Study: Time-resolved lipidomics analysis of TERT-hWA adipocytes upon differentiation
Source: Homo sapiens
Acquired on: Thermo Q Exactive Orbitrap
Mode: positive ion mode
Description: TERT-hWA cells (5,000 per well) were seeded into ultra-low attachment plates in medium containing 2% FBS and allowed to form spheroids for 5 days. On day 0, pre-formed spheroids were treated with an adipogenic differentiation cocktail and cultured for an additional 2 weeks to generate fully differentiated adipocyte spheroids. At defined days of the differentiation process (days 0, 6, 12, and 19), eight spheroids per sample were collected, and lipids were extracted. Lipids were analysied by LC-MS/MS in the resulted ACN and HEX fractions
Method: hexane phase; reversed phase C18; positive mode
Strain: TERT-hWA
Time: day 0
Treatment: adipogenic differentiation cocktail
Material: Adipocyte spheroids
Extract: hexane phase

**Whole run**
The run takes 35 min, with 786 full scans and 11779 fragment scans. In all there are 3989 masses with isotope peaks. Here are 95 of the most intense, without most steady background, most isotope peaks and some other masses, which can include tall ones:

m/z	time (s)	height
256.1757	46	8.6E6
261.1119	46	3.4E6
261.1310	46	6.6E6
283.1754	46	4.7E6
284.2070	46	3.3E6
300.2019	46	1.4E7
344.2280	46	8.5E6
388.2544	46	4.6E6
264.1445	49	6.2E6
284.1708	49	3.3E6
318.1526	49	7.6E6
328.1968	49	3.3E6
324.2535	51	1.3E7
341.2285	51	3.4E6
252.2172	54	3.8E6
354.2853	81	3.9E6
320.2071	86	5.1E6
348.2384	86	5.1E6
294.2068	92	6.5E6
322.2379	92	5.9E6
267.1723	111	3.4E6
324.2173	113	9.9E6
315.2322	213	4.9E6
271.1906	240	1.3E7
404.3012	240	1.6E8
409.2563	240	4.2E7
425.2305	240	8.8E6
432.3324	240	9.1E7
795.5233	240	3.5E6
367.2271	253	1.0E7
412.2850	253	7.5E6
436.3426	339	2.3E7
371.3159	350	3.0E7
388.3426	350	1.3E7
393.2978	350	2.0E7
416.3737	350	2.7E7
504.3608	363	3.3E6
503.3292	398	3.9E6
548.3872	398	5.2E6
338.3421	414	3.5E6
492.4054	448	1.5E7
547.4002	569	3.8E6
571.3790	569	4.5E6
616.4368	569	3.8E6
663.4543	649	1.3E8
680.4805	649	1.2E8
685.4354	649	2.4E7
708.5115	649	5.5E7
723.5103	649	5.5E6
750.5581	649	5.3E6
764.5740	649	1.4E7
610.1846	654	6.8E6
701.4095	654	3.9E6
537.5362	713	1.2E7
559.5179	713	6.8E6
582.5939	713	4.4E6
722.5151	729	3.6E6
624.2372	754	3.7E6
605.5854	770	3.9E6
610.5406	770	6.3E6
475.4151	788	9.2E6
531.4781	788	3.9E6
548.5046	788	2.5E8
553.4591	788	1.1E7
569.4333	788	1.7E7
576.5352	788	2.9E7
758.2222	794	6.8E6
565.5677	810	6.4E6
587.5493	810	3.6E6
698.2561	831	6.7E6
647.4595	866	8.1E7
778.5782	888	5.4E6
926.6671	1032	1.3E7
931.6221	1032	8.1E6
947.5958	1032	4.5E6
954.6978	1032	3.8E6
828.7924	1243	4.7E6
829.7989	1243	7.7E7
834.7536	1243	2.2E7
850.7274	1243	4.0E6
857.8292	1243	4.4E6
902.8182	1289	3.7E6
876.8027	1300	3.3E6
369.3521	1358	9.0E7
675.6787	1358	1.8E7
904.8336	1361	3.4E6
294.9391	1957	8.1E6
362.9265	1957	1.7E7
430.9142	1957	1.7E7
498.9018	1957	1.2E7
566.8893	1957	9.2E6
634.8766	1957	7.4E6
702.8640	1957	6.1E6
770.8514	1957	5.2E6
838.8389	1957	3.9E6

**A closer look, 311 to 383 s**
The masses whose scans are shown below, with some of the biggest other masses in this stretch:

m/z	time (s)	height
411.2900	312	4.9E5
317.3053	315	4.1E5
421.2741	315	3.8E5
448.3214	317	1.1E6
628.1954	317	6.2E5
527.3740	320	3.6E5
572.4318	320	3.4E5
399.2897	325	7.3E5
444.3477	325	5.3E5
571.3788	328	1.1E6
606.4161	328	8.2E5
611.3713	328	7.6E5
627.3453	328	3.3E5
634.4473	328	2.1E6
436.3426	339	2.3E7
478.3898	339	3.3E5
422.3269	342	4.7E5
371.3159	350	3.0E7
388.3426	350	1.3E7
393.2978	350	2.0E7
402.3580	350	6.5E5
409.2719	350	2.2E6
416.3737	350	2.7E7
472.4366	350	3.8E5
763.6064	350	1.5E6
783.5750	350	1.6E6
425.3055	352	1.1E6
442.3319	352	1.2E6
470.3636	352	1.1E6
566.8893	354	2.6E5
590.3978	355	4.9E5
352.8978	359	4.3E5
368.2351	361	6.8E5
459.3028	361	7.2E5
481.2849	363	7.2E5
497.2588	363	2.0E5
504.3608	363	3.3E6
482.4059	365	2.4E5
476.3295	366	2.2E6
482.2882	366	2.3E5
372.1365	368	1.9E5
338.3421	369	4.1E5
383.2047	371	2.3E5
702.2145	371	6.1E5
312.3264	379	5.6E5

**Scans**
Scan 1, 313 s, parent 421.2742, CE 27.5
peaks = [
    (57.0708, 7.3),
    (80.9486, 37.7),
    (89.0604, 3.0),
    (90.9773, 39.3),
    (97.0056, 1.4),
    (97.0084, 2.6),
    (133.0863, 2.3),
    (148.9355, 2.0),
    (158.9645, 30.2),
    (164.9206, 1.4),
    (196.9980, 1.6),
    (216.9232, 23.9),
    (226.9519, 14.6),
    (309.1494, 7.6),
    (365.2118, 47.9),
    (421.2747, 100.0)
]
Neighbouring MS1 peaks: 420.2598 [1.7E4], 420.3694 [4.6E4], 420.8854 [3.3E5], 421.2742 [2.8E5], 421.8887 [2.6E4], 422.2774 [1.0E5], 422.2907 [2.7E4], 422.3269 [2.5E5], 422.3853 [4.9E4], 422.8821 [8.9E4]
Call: Mass differences fit C4H8 to 365.2118. By mass alone: 89.0604 C4H9O2+. The spectrum may be mixed.

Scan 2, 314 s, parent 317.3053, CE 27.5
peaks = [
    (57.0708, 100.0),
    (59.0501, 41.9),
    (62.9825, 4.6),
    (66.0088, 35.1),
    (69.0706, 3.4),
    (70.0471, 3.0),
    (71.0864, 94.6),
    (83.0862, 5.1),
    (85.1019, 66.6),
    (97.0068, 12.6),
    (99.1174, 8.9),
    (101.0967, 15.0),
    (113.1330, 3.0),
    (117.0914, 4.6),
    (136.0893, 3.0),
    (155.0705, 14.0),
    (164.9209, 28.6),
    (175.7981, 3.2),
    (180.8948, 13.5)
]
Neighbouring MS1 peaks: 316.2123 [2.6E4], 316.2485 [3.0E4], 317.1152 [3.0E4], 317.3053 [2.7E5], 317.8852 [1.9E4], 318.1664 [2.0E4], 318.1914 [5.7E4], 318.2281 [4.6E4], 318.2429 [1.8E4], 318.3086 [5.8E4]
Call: Likely formula C19H40O3 ([M+H]+, ion C19H41O3+). (p = 0.98). Class: Organooxygen compounds.
Peak assignments:
57.0708: C4H9+
59.0501: C3H7O+
71.0864: C5H11+
83.0862: C6H11+
85.1019: C6H13+
99.1174: C7H15+
101.0967: C6H13O+
117.0914: C6H13O2+

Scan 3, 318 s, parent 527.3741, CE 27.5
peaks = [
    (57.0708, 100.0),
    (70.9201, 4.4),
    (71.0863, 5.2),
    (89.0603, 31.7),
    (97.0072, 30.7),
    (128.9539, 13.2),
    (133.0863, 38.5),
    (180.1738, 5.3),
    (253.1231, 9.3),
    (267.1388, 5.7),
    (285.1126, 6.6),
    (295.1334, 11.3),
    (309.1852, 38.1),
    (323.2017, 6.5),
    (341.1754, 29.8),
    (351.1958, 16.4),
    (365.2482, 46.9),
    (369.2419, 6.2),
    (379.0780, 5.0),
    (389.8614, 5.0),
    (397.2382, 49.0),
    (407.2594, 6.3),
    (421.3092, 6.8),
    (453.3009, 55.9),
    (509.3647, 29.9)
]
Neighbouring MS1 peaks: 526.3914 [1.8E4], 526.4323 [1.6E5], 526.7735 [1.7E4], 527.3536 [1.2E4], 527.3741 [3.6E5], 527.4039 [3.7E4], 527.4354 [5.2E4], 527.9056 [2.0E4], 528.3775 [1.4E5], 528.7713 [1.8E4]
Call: Likely formula C33H50O5 ([M+H]+, ion C33H51O5+). (p = 0.90). Class: Benzene and substituted derivatives.
Peak assignments:
57.0708: C4H9+
71.0863: C5H11+
253.1231: C17H17O2+
267.1388: C18H19O2+
285.1126: C17H17O4+
309.1852: C21H25O2+
323.2017: C22H27O2+
341.1754: C21H25O4+
365.2482: C25H33O2+
397.2382: C25H33O4+
453.3009: C29H41O4+ loss of C4H10O
509.3647: C33H49O4+ loss of H2O

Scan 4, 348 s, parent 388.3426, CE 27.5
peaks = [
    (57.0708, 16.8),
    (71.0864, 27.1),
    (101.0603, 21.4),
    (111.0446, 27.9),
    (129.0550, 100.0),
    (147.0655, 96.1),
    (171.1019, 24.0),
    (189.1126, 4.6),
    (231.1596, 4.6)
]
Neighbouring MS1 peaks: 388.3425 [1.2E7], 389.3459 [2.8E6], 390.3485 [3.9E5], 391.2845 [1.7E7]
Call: C22H42O4, seen as [M+NH4]+; assigned to Di(2-ethylhexyl) adipate, CCCCC(CC)COC(=O)CCCCC(=O)OCC(CC)CCCC. (p = 0.93). Class: Fatty Acyls.
Peak assignments:
57.0708: C4H9+
71.0864: C5H11+
101.0603: C5H9O2+
111.0446: C6H7O2+
129.0550: C6H9O3+
147.0655: C6H11O4+
171.1019: C9H15O3+
189.1126: C9H17O4+
231.1596: C12H23O4+
Possible structures for C22H42O4 [M+NH4]+ (probability):
Di(2-ethylhexyl) adipate, CCCCC(CC)COC(=O)CCCCC(=O)OCC(CC)CCCC (93%)
none of these (7%)

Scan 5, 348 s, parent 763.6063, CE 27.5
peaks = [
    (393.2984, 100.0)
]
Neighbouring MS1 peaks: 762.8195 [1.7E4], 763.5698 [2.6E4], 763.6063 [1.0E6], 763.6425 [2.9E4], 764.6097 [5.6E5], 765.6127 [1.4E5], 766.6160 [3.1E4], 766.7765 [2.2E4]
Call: Appears at about the same time as scan 4, and the two masses fit one molecule, C22H42O4, as [M+NH4]+ there and [2M+Na]+ here. The ion is then C44H84NaO8+.
Peak assignments:
393.2984: C22H42NaO4+

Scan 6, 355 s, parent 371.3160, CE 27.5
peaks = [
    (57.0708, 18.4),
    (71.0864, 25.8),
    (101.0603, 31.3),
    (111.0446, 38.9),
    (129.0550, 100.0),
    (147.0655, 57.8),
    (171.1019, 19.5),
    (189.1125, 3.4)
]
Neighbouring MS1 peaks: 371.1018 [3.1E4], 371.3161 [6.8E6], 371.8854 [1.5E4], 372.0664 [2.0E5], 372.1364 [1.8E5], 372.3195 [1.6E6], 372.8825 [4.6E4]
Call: Appears at about the same time as scan 4, and the two masses fit one molecule, C22H42O4, as [M+NH4]+ there and [M+H]+ here. [M+H]+, C22H42O4, CCCCC(CC)COC(=O)CCCCC(=O)OCC(CC)CCCC, Di(2-ethylhexyl) adipate [level 2].
Peak assignments:
57.0708: C4H9+
71.0864: C5H11+
101.0603: C5H9O2+
111.0446: C6H7O2+
129.0550: C6H9O3+
147.0655: C6H11O4+

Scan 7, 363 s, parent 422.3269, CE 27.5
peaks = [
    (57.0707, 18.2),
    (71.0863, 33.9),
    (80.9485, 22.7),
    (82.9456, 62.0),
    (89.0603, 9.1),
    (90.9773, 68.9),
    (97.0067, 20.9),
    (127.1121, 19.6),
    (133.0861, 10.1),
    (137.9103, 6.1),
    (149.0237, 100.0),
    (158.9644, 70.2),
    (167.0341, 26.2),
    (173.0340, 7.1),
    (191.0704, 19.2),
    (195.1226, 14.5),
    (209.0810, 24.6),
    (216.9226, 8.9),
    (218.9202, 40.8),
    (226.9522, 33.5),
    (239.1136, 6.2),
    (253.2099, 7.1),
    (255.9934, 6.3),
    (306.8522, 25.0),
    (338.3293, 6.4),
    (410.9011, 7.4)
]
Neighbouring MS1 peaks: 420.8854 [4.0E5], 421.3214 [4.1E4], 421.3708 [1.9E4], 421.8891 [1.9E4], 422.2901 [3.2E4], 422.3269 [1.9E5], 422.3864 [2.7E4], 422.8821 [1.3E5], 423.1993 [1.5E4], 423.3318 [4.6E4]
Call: Likely formula C25H40O4 ([M+NH4]+, ion C25H44NO4+). Some main peaks are unassigned, so the spectrum may be mixed.

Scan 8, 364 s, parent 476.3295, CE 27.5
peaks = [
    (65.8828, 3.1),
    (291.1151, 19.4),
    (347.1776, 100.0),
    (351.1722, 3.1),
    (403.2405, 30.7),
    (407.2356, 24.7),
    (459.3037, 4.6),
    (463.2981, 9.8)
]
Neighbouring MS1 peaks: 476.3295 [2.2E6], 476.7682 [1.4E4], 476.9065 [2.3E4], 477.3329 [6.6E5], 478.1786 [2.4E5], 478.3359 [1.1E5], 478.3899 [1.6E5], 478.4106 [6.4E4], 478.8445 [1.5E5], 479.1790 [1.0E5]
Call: [M+NH4]+ of C28H43O3P; best candidate, uncertain: bis(2,4-ditert-butylphenyl) hydrogen phosphite, CC(C)(C)c1ccc(OP(O)Oc2ccc(C(C)(C)C)cc2C(C)(C)C)c(C(C)(C)C)c1. (p = 0.57). Class: Benzene and substituted derivatives.
Peak assignments:
291.1151: C16H20O3P+
347.1776: C20H28O3P+
403.2405: C24H36O3P+ loss of C4H11N
459.3037: C28H44O3P+ loss of NH3
Possible structures for C28H43O3P [M+NH4]+ (probability):
bis(2,4-ditert-butylphenyl) hydrogen phosphite, CC(C)(C)c1ccc(OP(O)Oc2ccc(C(C)(C)C)cc2C(C)(C)C)c(C(C)(C)C)c1 (57%)
none of these (43%)

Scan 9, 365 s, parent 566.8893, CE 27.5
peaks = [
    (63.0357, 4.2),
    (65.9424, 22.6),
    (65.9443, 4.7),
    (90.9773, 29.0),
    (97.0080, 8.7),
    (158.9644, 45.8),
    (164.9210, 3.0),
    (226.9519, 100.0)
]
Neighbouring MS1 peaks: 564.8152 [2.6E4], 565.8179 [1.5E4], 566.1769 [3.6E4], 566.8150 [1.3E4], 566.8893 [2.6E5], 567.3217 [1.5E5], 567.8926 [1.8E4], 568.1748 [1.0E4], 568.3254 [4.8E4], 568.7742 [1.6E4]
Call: Reads as salt cluster ion. (p = 0.80)

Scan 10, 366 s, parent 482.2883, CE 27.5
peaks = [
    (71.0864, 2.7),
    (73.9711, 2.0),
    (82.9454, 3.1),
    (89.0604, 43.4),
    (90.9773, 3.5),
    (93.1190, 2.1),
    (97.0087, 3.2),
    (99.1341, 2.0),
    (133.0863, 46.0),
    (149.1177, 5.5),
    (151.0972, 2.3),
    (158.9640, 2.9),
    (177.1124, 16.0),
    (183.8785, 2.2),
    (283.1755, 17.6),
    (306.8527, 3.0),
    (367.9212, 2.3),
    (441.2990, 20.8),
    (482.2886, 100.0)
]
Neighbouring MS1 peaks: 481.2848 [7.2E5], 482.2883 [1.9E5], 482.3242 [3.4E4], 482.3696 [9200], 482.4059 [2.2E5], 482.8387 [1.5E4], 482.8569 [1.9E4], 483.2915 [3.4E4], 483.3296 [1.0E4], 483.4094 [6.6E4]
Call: By mass alone: 151.0972 C6H15O4+, 149.1177 C7H17O3+, 133.0863 C6H13O3+. Possible markers: 133.0863 (polyethylene glycol unit). The spectrum may be mixed.

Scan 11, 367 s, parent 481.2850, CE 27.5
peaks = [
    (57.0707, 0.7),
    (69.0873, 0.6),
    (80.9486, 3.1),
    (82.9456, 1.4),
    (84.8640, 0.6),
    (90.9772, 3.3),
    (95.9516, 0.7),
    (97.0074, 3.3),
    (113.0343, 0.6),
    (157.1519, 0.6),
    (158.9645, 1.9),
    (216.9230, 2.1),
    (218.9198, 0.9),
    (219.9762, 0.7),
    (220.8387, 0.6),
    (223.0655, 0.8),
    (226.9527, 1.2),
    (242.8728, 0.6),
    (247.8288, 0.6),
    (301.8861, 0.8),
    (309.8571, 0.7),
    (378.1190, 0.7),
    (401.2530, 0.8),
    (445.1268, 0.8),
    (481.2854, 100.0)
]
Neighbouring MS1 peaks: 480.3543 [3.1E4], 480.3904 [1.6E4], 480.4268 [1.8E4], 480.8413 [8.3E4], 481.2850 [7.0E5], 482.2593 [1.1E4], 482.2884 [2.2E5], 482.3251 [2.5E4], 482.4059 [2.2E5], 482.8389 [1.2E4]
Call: Appears at about the same time as scan 8, and together they fit one molecule, C28H43O3P, as [M+NH4]+ there and [M+Na]+ here. So this ion is probably C28H43NaO3P+.

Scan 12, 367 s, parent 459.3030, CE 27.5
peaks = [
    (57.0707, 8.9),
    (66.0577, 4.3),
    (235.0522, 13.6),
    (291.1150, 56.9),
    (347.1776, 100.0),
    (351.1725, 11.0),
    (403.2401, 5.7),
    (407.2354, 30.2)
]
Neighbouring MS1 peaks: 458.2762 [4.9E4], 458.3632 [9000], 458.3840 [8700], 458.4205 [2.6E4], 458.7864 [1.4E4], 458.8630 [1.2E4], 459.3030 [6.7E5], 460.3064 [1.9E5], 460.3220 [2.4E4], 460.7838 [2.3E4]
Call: Comes out with scan 8, and the two masses fit one molecule, C28H43O3P, as [M+NH4]+ there and [M+H]+ here. [M+H]+ of C28H43O3P; best candidate, uncertain: bis(2,4-ditert-butylphenyl) hydrogen phosphite, CC(C)(C)c1ccc(OP(O)Oc2ccc(C(C)(C)C)cc2C(C)(C)C)c(C(C)(C)C)c1. (p = 0.60). Class: Benzene and substituted derivatives.
Peak assignments:
57.0707: C4H9+
235.0522: C12H12O3P+
291.1150: C16H20O3P+
347.1776: C20H28O3P+
403.2401: C24H36O3P+ loss of C4H8
Possible structures for C28H43O3P [M+H]+ (probability):
bis(2,4-ditert-butylphenyl) hydrogen phosphite, CC(C)(C)c1ccc(OP(O)Oc2ccc(C(C)(C)C)cc2C(C)(C)C)c(C(C)(C)C)c1 (60%)
none of these (40%)

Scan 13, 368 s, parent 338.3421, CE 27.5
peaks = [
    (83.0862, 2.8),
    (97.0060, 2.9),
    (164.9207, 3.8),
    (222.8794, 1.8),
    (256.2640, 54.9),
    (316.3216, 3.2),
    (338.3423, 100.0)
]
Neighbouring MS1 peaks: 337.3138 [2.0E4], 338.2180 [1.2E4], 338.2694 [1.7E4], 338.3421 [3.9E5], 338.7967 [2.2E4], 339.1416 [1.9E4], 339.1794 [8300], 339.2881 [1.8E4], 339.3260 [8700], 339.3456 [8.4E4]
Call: Likely formula C22H43NO ([M+H]+, ion C22H44NO+). (p = 0.72).
Peak assignments:
83.0862: C6H11+
256.2640: C16H34NO+ loss of C6H10
338.3423: C22H44NO+ precursor
Possible structures for C22H43NO [M+H]+ (probability):
N-cyclohexylhexadecanamide, CCCCCCCCCCCCCCCC(=O)NC1CCCCC1 (11%)
none of these (89%)

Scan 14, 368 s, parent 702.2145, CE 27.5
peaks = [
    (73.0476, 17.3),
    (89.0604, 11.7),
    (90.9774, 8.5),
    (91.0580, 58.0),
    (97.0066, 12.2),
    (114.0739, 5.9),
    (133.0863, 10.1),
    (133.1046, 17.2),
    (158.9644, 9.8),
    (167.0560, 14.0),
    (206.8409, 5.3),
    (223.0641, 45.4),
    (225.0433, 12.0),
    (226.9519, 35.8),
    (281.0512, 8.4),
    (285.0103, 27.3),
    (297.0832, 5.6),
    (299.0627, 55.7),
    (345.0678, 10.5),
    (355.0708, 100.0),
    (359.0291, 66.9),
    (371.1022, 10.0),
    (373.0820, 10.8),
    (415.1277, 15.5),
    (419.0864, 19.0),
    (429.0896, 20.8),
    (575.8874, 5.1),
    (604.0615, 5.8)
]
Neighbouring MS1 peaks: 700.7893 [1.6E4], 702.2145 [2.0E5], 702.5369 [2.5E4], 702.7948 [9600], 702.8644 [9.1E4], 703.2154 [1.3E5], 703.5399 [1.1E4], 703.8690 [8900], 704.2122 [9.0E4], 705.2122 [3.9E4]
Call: Reads as siloxane background ion. (p = 0.95)

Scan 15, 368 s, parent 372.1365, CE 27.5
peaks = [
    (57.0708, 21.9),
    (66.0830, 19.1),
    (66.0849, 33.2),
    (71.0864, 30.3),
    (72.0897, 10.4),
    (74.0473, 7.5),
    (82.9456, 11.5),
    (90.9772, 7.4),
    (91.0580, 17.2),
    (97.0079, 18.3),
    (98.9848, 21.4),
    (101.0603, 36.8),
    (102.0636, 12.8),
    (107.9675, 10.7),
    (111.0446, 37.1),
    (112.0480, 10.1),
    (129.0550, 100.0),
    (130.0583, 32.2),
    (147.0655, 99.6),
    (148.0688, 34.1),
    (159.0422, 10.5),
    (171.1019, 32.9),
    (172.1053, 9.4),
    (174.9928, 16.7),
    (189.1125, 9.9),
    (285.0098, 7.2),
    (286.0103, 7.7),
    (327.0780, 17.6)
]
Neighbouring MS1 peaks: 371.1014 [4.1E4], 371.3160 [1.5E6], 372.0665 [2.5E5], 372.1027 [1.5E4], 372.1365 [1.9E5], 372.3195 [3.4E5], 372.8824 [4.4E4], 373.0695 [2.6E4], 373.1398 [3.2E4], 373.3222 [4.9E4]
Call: By mass alone: 171.1019 C9H15O3+, 147.0655 C6H11O4+, 129.0550 C6H9O3+, 111.0446 C6H7O2+, 101.0603 C5H9O2+. Candidate ion formulas, none certain: C20H23NO4P+, score 0.33. The spectrum may be mixed.

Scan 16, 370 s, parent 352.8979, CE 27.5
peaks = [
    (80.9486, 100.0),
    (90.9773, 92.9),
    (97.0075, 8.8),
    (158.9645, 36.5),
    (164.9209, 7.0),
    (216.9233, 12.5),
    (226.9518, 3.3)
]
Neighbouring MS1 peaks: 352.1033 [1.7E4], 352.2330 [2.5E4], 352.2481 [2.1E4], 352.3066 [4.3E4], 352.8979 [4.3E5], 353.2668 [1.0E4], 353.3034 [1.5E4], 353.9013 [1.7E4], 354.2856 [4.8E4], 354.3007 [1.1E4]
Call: Reads as inorganic or metal-containing ion. (p = 0.80)

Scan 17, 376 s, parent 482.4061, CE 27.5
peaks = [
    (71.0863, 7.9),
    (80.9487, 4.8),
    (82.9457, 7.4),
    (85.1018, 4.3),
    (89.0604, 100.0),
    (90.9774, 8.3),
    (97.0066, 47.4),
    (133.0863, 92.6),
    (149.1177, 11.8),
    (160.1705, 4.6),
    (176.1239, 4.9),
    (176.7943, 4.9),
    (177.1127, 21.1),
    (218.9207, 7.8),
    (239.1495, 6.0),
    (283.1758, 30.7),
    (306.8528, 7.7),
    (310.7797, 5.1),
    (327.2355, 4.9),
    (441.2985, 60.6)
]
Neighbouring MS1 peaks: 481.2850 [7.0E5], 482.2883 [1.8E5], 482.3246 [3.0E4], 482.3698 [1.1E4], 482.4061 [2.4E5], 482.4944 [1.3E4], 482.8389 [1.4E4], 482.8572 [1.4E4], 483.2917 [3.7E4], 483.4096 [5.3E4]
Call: Likely formula C25H52O7 ([M+NH4]+, ion C25H56NO7+). (p = 0.87) Class: Organooxygen compounds. The spectrum may be mixed.
Peak assignments:
71.0863: C5H11+
85.1018: C6H13+
149.1177: C7H17O3+
160.1705: C9H22NO+
239.1495: C10H23O6+
283.1758: C12H27O7+
Possible structures for C25H52O7 [M+NH4]+ (probability):
CCCCCCCCCCCCCOCCOCCOCCOCCOCCOCCO (27%)
CCCCCCCCCCCC(C)OCCOCCOCCOCCOCCOCCO (in silico) (8%)
none of these (65%)

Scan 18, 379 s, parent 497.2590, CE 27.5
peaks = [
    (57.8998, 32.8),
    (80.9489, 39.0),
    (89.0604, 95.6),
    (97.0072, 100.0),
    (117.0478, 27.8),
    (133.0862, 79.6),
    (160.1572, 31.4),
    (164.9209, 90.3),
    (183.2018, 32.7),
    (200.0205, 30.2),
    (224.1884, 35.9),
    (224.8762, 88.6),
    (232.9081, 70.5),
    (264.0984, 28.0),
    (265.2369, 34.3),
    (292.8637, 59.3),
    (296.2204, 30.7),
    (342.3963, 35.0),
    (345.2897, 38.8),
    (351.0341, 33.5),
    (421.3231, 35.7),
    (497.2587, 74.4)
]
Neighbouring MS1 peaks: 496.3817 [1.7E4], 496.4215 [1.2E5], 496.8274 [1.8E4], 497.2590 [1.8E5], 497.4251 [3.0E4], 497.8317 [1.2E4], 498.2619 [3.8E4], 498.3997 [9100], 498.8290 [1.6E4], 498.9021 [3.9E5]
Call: This mass peaks at the same time as that of scan 8, and together they fit one molecule, C28H43O3P, as [M+NH4]+ there and [M+K]+ here. The ion is then C28H43KO3P+.

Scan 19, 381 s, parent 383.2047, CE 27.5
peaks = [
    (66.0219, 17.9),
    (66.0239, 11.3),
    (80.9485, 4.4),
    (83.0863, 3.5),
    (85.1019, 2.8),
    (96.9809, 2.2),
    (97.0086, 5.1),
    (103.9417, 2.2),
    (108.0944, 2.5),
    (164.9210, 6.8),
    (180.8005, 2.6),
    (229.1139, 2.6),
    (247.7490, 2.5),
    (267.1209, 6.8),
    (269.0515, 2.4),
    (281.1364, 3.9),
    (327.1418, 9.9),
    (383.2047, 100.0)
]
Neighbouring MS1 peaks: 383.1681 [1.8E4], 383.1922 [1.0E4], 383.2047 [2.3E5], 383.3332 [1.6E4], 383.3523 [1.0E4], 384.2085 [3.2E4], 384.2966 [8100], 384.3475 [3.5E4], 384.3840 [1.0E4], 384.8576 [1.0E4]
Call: Ion formula probably C18H32NaO7+.

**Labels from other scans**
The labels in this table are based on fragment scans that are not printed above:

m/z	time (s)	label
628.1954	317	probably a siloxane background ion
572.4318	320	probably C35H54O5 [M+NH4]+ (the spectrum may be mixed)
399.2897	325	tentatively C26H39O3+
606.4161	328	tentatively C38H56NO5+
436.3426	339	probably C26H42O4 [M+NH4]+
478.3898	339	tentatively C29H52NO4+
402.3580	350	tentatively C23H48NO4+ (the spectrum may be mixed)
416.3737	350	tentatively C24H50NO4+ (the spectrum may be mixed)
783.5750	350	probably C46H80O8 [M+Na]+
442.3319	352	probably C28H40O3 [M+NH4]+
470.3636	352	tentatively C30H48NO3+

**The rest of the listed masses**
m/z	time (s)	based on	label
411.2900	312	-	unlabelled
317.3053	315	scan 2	probably C19H40O3 [M+H]+
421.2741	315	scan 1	unlabelled
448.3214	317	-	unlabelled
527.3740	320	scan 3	probably C33H50O5 [M+H]+
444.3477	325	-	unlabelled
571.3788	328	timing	probably [M+H-H2O]+ of the molecule that gives 606.4161 (tentatively C38H52O5)
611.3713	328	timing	probably [M+Na]+ of the molecule that gives 606.4161 (tentatively C38H52O5)
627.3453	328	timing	probably [M+K]+ of the molecule that gives 606.4161 (tentatively C38H52O5)
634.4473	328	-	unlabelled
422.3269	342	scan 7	probably C25H40O4 [M+NH4]+ (the spectrum may be mixed)
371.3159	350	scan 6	putatively Di(2-ethylhexyl) adipate, C22H42O4 [M+H]+, usually a lab contaminant
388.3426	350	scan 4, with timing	probably [M+NH4]+ of the molecule that gives 371.3159 (putatively Di(2-ethylhexyl) adipate), usually a lab contaminant
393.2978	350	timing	probably [M+Na]+ of the molecule that gives 371.3159 (putatively Di(2-ethylhexyl) adipate), usually a lab contaminant
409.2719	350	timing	probably [M+K]+ of the molecule that gives 371.3159 (putatively Di(2-ethylhexyl) adipate), usually a lab contaminant
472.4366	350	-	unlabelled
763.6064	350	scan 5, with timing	probably [2M+Na]+ of the molecule that gives 371.3159 (putatively Di(2-ethylhexyl) adipate), usually a lab contaminant
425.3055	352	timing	probably [M+H]+ of the molecule that gives 442.3319 (C28H40O3)
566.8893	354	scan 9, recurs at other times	probably a salt cluster ion (perhaps background, or a peak's tail)
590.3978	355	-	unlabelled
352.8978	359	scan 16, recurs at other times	probably an inorganic or metal-containing ion (perhaps background, or a peak's tail)
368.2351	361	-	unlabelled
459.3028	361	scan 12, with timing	probably [M+H]+ of the molecule that gives 476.3295 (C28H43O3P), usually a lab contaminant
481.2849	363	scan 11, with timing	probably [M+Na]+ of the molecule that gives 476.3295 (C28H43O3P), usually a lab contaminant
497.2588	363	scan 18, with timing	probably [M+K]+ of the molecule that gives 476.3295 (C28H43O3P), usually a lab contaminant
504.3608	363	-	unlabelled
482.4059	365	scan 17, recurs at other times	probably C25H52O7 [M+NH4]+ (the spectrum may be mixed) (perhaps background, or a peak's tail)
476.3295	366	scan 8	tentatively bis(2,4-ditert-butylphenyl) hydrogen phosphite, C28H43O3P [M+NH4]+, usually a lab contaminant
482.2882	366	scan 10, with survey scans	probably an isotope peak of 481.2849
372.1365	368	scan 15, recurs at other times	unlabelled (perhaps background, or a peak's tail)
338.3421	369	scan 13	probably C22H43NO [M+H]+
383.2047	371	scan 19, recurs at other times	tentatively C18H32NaO7+ (perhaps background, or a peak's tail)
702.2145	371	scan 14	probably a siloxane background ion
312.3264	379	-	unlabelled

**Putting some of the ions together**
- At 328 s, 4 masses probably come from one molecule, C38H52O5: 606.4161 [M+NH4]+, 611.3713 [M+Na]+, 627.3453 [M+K]+ and 571.3788 [M+H-H2O]+.
- At 350 s, 5 masses probably come from one molecule, putatively Di(2-ethylhexyl) adipate (C22H42O4), usually a lab contaminant: 371.3159 [M+H]+, 393.2978 [M+Na]+, 388.3426 [M+NH4]+, 409.2719 [M+K]+ and 763.6064 [2M+Na]+.
- At 352 s, 2 masses probably come from one molecule, C28H40O3: 442.3319 [M+NH4]+ and 425.3055 [M+H]+.
- At 366 s, 4 masses probably come from one molecule, tentatively bis(2,4-ditert-butylphenyl) hydrogen phosphite (C28H43O3P), usually a lab contaminant: 476.3295 [M+NH4]+, 459.3028 [M+H]+, 481.2849 [M+Na]+ and 497.2588 [M+K]+.